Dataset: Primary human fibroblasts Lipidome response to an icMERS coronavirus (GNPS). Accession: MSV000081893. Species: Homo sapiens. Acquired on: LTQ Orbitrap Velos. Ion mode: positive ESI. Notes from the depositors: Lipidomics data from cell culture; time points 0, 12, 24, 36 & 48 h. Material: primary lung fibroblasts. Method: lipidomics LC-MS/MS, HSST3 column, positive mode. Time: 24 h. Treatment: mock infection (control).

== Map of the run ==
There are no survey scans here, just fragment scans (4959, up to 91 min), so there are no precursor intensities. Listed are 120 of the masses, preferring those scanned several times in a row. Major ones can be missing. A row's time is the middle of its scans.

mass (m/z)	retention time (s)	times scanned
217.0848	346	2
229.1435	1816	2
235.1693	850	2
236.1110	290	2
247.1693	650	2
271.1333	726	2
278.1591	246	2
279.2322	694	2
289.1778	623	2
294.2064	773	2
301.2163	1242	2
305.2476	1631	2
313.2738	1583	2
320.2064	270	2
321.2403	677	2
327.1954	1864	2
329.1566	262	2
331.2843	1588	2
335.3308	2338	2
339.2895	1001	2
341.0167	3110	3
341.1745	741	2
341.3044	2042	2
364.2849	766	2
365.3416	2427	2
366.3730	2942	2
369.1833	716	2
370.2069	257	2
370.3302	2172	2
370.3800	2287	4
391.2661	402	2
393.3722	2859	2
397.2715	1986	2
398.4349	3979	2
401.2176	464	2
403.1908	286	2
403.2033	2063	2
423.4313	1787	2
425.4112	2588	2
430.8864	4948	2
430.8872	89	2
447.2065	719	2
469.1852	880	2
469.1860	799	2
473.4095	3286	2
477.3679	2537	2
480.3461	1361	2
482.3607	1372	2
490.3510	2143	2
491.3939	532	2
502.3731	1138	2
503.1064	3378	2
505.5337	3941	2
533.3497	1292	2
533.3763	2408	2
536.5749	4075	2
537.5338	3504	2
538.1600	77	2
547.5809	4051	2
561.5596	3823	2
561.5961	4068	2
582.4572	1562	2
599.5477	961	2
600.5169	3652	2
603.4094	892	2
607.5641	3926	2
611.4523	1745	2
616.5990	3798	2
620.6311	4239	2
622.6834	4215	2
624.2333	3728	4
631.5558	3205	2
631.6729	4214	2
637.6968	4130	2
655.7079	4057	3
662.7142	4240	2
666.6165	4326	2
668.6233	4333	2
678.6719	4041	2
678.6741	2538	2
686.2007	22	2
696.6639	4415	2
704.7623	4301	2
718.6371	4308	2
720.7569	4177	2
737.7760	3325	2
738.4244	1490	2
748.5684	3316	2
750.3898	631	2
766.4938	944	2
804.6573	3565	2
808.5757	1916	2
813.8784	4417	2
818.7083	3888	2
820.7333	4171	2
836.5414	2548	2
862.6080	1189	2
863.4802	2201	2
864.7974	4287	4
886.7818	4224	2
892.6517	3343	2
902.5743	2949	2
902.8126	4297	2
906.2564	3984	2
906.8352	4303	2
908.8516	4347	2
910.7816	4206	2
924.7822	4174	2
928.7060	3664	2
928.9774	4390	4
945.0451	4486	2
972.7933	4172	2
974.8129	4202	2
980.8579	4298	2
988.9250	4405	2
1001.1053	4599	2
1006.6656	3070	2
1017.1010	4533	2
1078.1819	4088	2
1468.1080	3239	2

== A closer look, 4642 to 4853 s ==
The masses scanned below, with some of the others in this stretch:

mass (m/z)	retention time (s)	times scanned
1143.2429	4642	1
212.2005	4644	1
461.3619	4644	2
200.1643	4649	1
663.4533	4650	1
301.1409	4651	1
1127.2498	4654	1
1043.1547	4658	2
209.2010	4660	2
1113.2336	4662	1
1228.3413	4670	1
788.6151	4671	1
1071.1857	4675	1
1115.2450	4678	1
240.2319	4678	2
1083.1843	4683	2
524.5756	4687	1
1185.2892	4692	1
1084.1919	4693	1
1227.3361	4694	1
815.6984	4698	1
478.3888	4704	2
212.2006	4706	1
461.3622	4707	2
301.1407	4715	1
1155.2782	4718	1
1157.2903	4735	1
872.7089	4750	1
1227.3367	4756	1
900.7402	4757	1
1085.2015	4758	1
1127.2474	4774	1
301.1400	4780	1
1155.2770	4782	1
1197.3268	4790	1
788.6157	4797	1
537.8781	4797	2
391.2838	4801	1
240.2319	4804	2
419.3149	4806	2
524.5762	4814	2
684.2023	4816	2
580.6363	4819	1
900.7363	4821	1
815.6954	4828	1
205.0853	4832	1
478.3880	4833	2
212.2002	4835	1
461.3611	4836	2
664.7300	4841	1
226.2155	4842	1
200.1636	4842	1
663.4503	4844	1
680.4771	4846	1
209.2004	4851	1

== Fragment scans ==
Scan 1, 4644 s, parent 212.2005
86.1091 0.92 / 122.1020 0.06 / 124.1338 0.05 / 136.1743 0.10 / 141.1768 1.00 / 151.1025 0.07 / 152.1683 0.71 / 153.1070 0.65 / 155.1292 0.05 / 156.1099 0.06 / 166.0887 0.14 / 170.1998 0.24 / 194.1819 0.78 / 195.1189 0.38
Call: Tentative composition C13H26NO+. Much of the strong signal is not assigned to this ion.

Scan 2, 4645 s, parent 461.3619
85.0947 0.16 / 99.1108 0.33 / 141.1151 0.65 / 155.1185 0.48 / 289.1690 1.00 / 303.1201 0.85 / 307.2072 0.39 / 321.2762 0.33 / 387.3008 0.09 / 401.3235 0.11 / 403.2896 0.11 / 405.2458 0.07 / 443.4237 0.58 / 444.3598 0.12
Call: Tentative composition C29H49O4+. A better scan would help confirm this. Much of the strong signal is not assigned to this ion.

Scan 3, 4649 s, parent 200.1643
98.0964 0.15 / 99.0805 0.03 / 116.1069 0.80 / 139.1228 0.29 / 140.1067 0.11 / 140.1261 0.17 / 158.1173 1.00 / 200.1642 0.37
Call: Likely formula C11H21NO2 ([M+H]+, ion C11H22NO2+).
Assigned peaks:
98.0964 = C6H12N+ (C5H10O2 lost)
116.1069 = C6H14NO+ (C5H8O lost)
140.1067 = C8H14NO+ (C3H8O lost)
158.1173 = C8H16NO2+ (C3H6 lost)
200.1642 = precursor

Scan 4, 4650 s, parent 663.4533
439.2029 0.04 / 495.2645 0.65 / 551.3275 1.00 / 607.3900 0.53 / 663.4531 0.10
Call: Likely Tris(2,4-di-tert-butylphenyl)phosphate, CC(C)(C)c1ccc(OP(=O)(Oc2ccc(C(C)(C)C)cc2C(C)(C)C)Oc2ccc(C(C)(C)C)cc2C(C)(C)C)c(C(C)(C)C)c1 or a close isomer (C42H63O4P, [M+H]+).
Candidates for C42H63O4P [M+H]+, with the chance of each:
0.49 Tris(2,4-di-tert-butylphenyl)phosphate, CC(C)(C)c1ccc(OP(=O)(Oc2ccc(C(C)(C)C)cc2C(C)(C)C)Oc2ccc(C(C)(C)C)cc2C(C)(C)C)c(C(C)(C)C)c1
0.04 tris(3,5-ditert-butylphenyl) phosphate, CC(C)(C)c1cc(OP(=O)(Oc2cc(C(C)(C)C)cc(C(C)(C)C)c2)Oc2cc(C(C)(C)C)cc(C(C)(C)C)c2)cc(C(C)(C)C)c1
0.47 other
Assigned peaks:
439.2029 = C26H32O4P+
495.2645 = C30H40O4P+ (C12H24 lost)
551.3275 = C34H48O4P+ (C8H16 lost)
607.3900 = C38H56O4P+ (C4H8 lost)
663.4531 = precursor

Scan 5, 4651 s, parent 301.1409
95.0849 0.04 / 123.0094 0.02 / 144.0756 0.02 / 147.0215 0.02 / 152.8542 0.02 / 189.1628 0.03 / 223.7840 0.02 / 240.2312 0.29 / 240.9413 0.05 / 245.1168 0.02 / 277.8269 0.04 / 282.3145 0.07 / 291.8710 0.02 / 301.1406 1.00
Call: The ion is C16H22NaO4+. This ion alone may not settle the call.

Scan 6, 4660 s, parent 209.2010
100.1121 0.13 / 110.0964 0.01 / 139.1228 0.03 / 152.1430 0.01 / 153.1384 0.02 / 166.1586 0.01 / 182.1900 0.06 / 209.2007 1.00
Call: Likely formula C13H24N2 ([M+H]+, ion C13H25N2+).
Assigned peaks:
100.1121 = C6H14N+ (C7H11N lost)
110.0964 = C7H12N+ (C6H13N lost)
139.1228 = C8H15N2+ (C5H10 lost)
152.1430 = C10H18N+ (C3H7N lost)
153.1384 = C9H17N2+ (C4H8 lost)
166.1586 = C11H20N+ (C2H5N lost)
182.1900 = C12H24N+ (HCN lost)
209.2007 = precursor

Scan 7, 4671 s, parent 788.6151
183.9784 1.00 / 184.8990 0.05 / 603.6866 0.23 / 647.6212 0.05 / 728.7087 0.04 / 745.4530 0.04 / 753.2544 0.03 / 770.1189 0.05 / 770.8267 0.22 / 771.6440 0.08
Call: A weak lead: PC 36:1, C44H86NO8P, [M+H]+.

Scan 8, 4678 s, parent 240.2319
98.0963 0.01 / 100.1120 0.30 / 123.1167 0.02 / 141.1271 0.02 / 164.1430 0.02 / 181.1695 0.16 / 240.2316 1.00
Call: Tentative composition C15H30NO+.
Assigned peaks:
100.1120 = C6H14N+ (C9H16O lost)
123.1167 = C9H15+ (C6H15NO lost)
141.1271 = C9H17O+ (C6H13N lost)
240.2316 = precursor

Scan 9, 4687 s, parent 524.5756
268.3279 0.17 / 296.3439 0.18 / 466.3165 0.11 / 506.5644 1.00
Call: Tentative composition C35H74NO+.
Candidates for C35H73NO [M+H]+, with the chance of each:
0.12 N-heptadecyl-N-octadecylhydroxylamine, CCCCCCCCCCCCCCCCCCN(O)CCCCCCCCCCCCCCCCC
0.06 18-(heptadecylamino)octadecan-7-ol, CCCCCCCCCCCCCCCCCNCCCCCCCCCCCC(O)CCCCCC
0.82 other
Assigned peaks:
506.5644 = C35H72N+ (H2O lost)

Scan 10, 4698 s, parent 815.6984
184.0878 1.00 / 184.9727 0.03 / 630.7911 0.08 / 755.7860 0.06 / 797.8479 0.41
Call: A weak lead: SM 42:1;O2, C47H95N2O6P, [M+H]+. A better scan would help confirm this.

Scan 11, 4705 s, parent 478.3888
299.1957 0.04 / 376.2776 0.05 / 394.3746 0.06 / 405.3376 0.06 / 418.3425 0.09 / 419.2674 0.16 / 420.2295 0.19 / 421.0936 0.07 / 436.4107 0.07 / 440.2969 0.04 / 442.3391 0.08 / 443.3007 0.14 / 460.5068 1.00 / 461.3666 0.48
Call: Tentative composition C29H52NO4+. A better scan would help confirm this. Much of the strong signal is not assigned to this ion.

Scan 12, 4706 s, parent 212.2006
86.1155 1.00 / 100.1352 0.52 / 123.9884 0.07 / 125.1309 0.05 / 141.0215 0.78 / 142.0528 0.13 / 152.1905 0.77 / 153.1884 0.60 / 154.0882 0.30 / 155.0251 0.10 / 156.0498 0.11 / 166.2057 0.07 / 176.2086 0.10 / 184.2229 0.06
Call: Tentative composition C13H26NO+. A better scan would help confirm this. Much of the strong signal is not assigned to this ion.

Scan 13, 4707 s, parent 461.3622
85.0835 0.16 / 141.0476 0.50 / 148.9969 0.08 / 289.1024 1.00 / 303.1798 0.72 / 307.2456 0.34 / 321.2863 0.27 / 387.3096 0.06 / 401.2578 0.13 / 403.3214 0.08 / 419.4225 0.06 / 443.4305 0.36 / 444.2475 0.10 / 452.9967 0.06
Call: Tentative composition C29H49O4+. A better scan would help confirm this. Much of the strong signal is not assigned to this ion.

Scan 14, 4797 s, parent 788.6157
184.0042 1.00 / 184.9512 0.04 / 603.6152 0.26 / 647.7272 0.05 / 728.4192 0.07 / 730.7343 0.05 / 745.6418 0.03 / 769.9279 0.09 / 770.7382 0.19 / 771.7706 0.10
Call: Tentative composition C44H87NO8P+.

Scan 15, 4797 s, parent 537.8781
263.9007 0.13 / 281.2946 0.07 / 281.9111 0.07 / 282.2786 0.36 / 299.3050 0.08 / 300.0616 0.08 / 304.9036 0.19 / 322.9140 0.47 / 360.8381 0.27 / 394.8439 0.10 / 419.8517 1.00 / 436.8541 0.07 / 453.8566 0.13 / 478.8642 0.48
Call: Reads as inorganic or metal-containing ion.

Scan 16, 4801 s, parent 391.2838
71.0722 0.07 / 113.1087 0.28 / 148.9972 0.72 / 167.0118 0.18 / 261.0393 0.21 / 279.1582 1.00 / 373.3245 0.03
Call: The ion is C24H39O4+. A better scan would help confirm this. Much of the strong signal is not assigned to this ion.

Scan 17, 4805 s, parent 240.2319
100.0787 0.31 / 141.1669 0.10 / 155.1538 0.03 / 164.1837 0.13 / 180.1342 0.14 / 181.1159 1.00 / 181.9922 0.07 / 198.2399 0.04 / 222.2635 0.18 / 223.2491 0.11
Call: Tentative composition C15H30NO+. A better scan would help confirm this. Much of the strong signal is not assigned to this ion.

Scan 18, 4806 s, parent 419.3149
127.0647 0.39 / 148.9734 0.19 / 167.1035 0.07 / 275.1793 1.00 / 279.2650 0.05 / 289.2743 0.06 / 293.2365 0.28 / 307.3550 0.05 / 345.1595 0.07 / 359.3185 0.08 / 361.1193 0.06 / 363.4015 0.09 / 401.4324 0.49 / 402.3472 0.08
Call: Tentative composition C26H43O4+. A better scan would help confirm this. Much of the strong signal is not assigned to this ion.

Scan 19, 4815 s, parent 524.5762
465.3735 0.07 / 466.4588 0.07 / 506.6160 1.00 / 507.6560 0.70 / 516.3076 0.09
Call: Tentative composition C35H74NO+. A better scan would help confirm this.

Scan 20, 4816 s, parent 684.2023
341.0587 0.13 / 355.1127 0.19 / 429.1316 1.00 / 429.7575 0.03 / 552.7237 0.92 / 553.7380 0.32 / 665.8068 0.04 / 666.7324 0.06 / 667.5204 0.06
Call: Reads as siloxane background ion. A better scan would help confirm this.

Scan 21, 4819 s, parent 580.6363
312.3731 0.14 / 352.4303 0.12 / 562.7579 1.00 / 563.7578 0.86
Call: Reads as inorganic or metal-containing ion. A better scan would help confirm this.

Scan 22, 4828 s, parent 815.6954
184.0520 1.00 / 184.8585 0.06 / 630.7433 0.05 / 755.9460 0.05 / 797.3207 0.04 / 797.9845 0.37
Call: Probably SM 42:1;O2, C47H95N2O6P, as [M+H]+. A better scan would help confirm this.

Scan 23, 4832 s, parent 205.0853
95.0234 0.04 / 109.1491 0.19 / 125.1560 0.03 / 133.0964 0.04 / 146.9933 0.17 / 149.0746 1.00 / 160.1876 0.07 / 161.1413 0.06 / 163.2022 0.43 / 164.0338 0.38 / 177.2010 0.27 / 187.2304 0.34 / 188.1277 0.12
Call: Tentative composition C12H13O3+. A better scan would help confirm this. Much of the strong signal is not assigned to this ion.

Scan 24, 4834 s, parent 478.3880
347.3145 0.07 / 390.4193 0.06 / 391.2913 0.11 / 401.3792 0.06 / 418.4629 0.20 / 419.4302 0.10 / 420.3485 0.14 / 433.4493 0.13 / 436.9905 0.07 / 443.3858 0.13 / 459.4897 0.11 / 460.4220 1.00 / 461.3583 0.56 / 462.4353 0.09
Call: Tentative composition C29H52NO4+.

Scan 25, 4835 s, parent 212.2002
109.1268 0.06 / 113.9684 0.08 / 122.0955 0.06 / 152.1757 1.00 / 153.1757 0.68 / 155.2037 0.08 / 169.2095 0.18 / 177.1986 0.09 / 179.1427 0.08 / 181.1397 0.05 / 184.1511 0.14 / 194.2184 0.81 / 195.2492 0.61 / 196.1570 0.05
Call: Tentative composition C13H26NO+. A better scan would help confirm this. Much of the strong signal is not assigned to this ion.

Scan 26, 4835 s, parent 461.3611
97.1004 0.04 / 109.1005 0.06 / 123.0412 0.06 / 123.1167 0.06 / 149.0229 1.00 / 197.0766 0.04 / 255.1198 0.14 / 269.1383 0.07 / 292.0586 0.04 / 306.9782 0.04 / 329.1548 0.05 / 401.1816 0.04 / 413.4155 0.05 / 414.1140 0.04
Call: Likely formula C29H48O4 ([M+H]+, ion C29H49O4+). Likely class: Benzene and substituted derivatives. A better scan would help confirm this.
Candidates for C29H48O4 [M+H]+, with the chance of each:
0.17 1-O-decyl 2-O-undecyl benzene-1,2-dicarboxylate, CCCCCCCCCCCOC(=O)c1ccccc1C(=O)OCCCCCCCCCC
0.13 2-henicosoxycarbonylbenzoic acid, CCCCCCCCCCCCCCCCCCCCCOC(=O)c1ccccc1C(=O)O
0.70 other
Assigned peaks:
109.1005 = C8H13+
123.1167 = C9H15+
149.0229 = C8H5O3+

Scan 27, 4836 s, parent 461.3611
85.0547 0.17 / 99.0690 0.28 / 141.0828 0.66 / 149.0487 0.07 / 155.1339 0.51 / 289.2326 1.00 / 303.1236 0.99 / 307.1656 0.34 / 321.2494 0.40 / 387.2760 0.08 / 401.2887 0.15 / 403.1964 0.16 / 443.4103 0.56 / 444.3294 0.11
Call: The ion is C29H49O4+. A better scan would help confirm this. Much of the strong signal is not assigned to this ion.

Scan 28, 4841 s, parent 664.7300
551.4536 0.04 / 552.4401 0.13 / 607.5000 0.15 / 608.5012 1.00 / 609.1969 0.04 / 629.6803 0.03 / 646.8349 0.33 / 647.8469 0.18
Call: Reads as inorganic or metal-containing ion. A better scan would help confirm this.

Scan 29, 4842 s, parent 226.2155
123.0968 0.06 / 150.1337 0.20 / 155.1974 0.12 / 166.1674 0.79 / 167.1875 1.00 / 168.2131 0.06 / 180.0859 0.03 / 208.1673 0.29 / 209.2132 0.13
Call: Tentative composition C14H28NO+. A better scan would help confirm this. Much of the strong signal is not assigned to this ion.

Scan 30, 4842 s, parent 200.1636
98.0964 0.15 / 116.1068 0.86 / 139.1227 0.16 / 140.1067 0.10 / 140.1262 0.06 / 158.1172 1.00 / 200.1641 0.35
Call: Likely formula C11H21NO2 ([M+H]+, ion C11H22NO2+).
Assigned peaks:
98.0964 = C6H12N+ (C5H10O2 lost)
116.1068 = C6H14NO+ (C5H8O lost)
140.1067 = C8H14NO+ (C3H8O lost)
158.1172 = C8H16NO2+ (C3H6 lost)
200.1641 = precursor

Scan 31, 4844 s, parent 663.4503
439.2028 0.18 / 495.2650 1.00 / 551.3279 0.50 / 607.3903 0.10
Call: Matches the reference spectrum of Tris(2,4-di-tert-butylphenyl)phosphate. Formula C42H63O4P, ion [M+H]+, structure CC(C)(C)c1ccc(OP(=O)(Oc2ccc(C(C)(C)C)cc2C(C)(C)C)Oc2ccc(C(C)(C)C)cc2C(C)(C)C)c(C(C)(C)C)c1.
Assigned peaks:
439.2028 = C26H32O4P+
495.2650 = C30H40O4P+ (C12H24 lost)
551.3279 = C34H48O4P+ (C8H16 lost)
607.3903 = C38H56O4P+ (C4H8 lost)

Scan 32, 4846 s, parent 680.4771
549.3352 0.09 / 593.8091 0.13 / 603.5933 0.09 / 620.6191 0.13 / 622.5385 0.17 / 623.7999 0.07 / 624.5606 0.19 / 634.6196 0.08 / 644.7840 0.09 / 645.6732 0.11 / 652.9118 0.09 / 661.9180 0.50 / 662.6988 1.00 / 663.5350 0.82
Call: The ion is C42H67NO4P+. This ion alone may not settle the call.

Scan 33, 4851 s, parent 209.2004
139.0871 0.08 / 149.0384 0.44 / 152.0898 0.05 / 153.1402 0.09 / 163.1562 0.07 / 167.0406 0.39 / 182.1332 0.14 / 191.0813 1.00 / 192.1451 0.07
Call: The ion is C13H25N2+. A better scan would help confirm this. Much of the strong signal is not assigned to this ion.

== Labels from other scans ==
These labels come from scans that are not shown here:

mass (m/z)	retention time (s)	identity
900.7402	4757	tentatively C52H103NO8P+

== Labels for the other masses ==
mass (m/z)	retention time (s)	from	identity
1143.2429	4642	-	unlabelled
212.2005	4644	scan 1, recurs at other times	tentatively C13H26NO+ (the spectrum may be mixed) (perhaps background, or a peak's tail)
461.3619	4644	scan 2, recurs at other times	tentatively C29H49O4+ (the spectrum may be mixed) (perhaps background, or a peak's tail)
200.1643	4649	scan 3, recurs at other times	probably C11H21NO2 [M+H]+ (perhaps background, or a peak's tail)
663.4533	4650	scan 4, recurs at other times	likely Tris(2,4-di-tert-butylphenyl)phosphate or an isomer, C42H63O4P [M+H]+, usually a lab contaminant (perhaps background, or a peak's tail)
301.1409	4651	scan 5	probably C16H22NaO4+
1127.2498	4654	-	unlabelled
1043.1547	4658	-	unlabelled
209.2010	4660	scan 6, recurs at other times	probably C13H24N2 [M+H]+ (perhaps background, or a peak's tail)
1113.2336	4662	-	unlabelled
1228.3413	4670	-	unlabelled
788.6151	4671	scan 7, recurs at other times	tentatively PC 36:1, C44H86NO8P [M+H]+ (perhaps background, or a peak's tail)
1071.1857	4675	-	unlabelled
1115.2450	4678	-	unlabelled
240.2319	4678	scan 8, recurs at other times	tentatively C15H30NO+ (perhaps background, or a peak's tail)
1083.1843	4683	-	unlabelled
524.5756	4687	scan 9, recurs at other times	tentatively C35H74NO+ (perhaps background, or a peak's tail)
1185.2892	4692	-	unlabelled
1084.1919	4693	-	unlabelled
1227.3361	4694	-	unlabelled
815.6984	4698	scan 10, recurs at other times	tentatively SM 42:1;O2, C47H95N2O6P [M+H]+ (perhaps background, or a peak's tail)
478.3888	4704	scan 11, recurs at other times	tentatively C29H52NO4+ (the spectrum may be mixed) (perhaps background, or a peak's tail)
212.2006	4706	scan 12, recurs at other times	tentatively C13H26NO+ (the spectrum may be mixed) (perhaps background, or a peak's tail)
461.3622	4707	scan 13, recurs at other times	tentatively C29H49O4+ (the spectrum may be mixed) (perhaps background, or a peak's tail)
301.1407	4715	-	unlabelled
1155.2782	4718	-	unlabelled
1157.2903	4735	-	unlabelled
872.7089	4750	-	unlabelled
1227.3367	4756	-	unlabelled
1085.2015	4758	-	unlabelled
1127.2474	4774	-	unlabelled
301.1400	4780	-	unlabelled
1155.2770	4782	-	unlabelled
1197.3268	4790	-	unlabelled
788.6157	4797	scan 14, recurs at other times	tentatively C44H87NO8P+ (perhaps background, or a peak's tail)
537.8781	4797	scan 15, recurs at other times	probably an inorganic or metal-containing ion (perhaps background, or a peak's tail)
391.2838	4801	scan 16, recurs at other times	probably C24H39O4+ (the spectrum may be mixed) (perhaps background, or a peak's tail)
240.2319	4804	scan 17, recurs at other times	tentatively C15H30NO+ (the spectrum may be mixed) (perhaps background, or a peak's tail)
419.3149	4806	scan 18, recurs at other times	tentatively C26H43O4+ (the spectrum may be mixed) (perhaps background, or a peak's tail)
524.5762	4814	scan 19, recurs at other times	tentatively C35H74NO+ (perhaps background, or a peak's tail)
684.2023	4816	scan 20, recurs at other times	probably a siloxane background ion (perhaps background, or a peak's tail)
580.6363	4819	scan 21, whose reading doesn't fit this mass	unlabelled
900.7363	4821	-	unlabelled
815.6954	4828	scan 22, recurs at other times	likely SM 42:1;O2, C47H95N2O6P [M+H]+ (perhaps background, or a peak's tail)
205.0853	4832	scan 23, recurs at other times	tentatively C12H13O3+ (the spectrum may be mixed) (perhaps background, or a peak's tail)
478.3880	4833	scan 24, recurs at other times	tentatively C29H52NO4+ (perhaps background, or a peak's tail)
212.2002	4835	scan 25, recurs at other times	tentatively C13H26NO+ (the spectrum may be mixed) (perhaps background, or a peak's tail)
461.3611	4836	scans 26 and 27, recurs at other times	probably C29H48O4 [M+H]+ (perhaps background, or a peak's tail)
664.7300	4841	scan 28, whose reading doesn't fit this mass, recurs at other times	unlabelled (perhaps background, or a peak's tail)
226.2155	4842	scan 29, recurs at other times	tentatively C14H28NO+ (the spectrum may be mixed) (perhaps background, or a peak's tail)
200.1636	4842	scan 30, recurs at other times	probably C11H21NO2 [M+H]+ (perhaps background, or a peak's tail)
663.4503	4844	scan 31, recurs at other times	putatively Tris(2,4-di-tert-butylphenyl)phosphate, C42H63O4P [M+H]+, usually a lab contaminant (perhaps background, or a peak's tail)
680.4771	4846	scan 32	probably C42H67NO4P+
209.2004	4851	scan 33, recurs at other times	probably C13H25N2+ (the spectrum may be mixed) (perhaps background, or a peak's tail)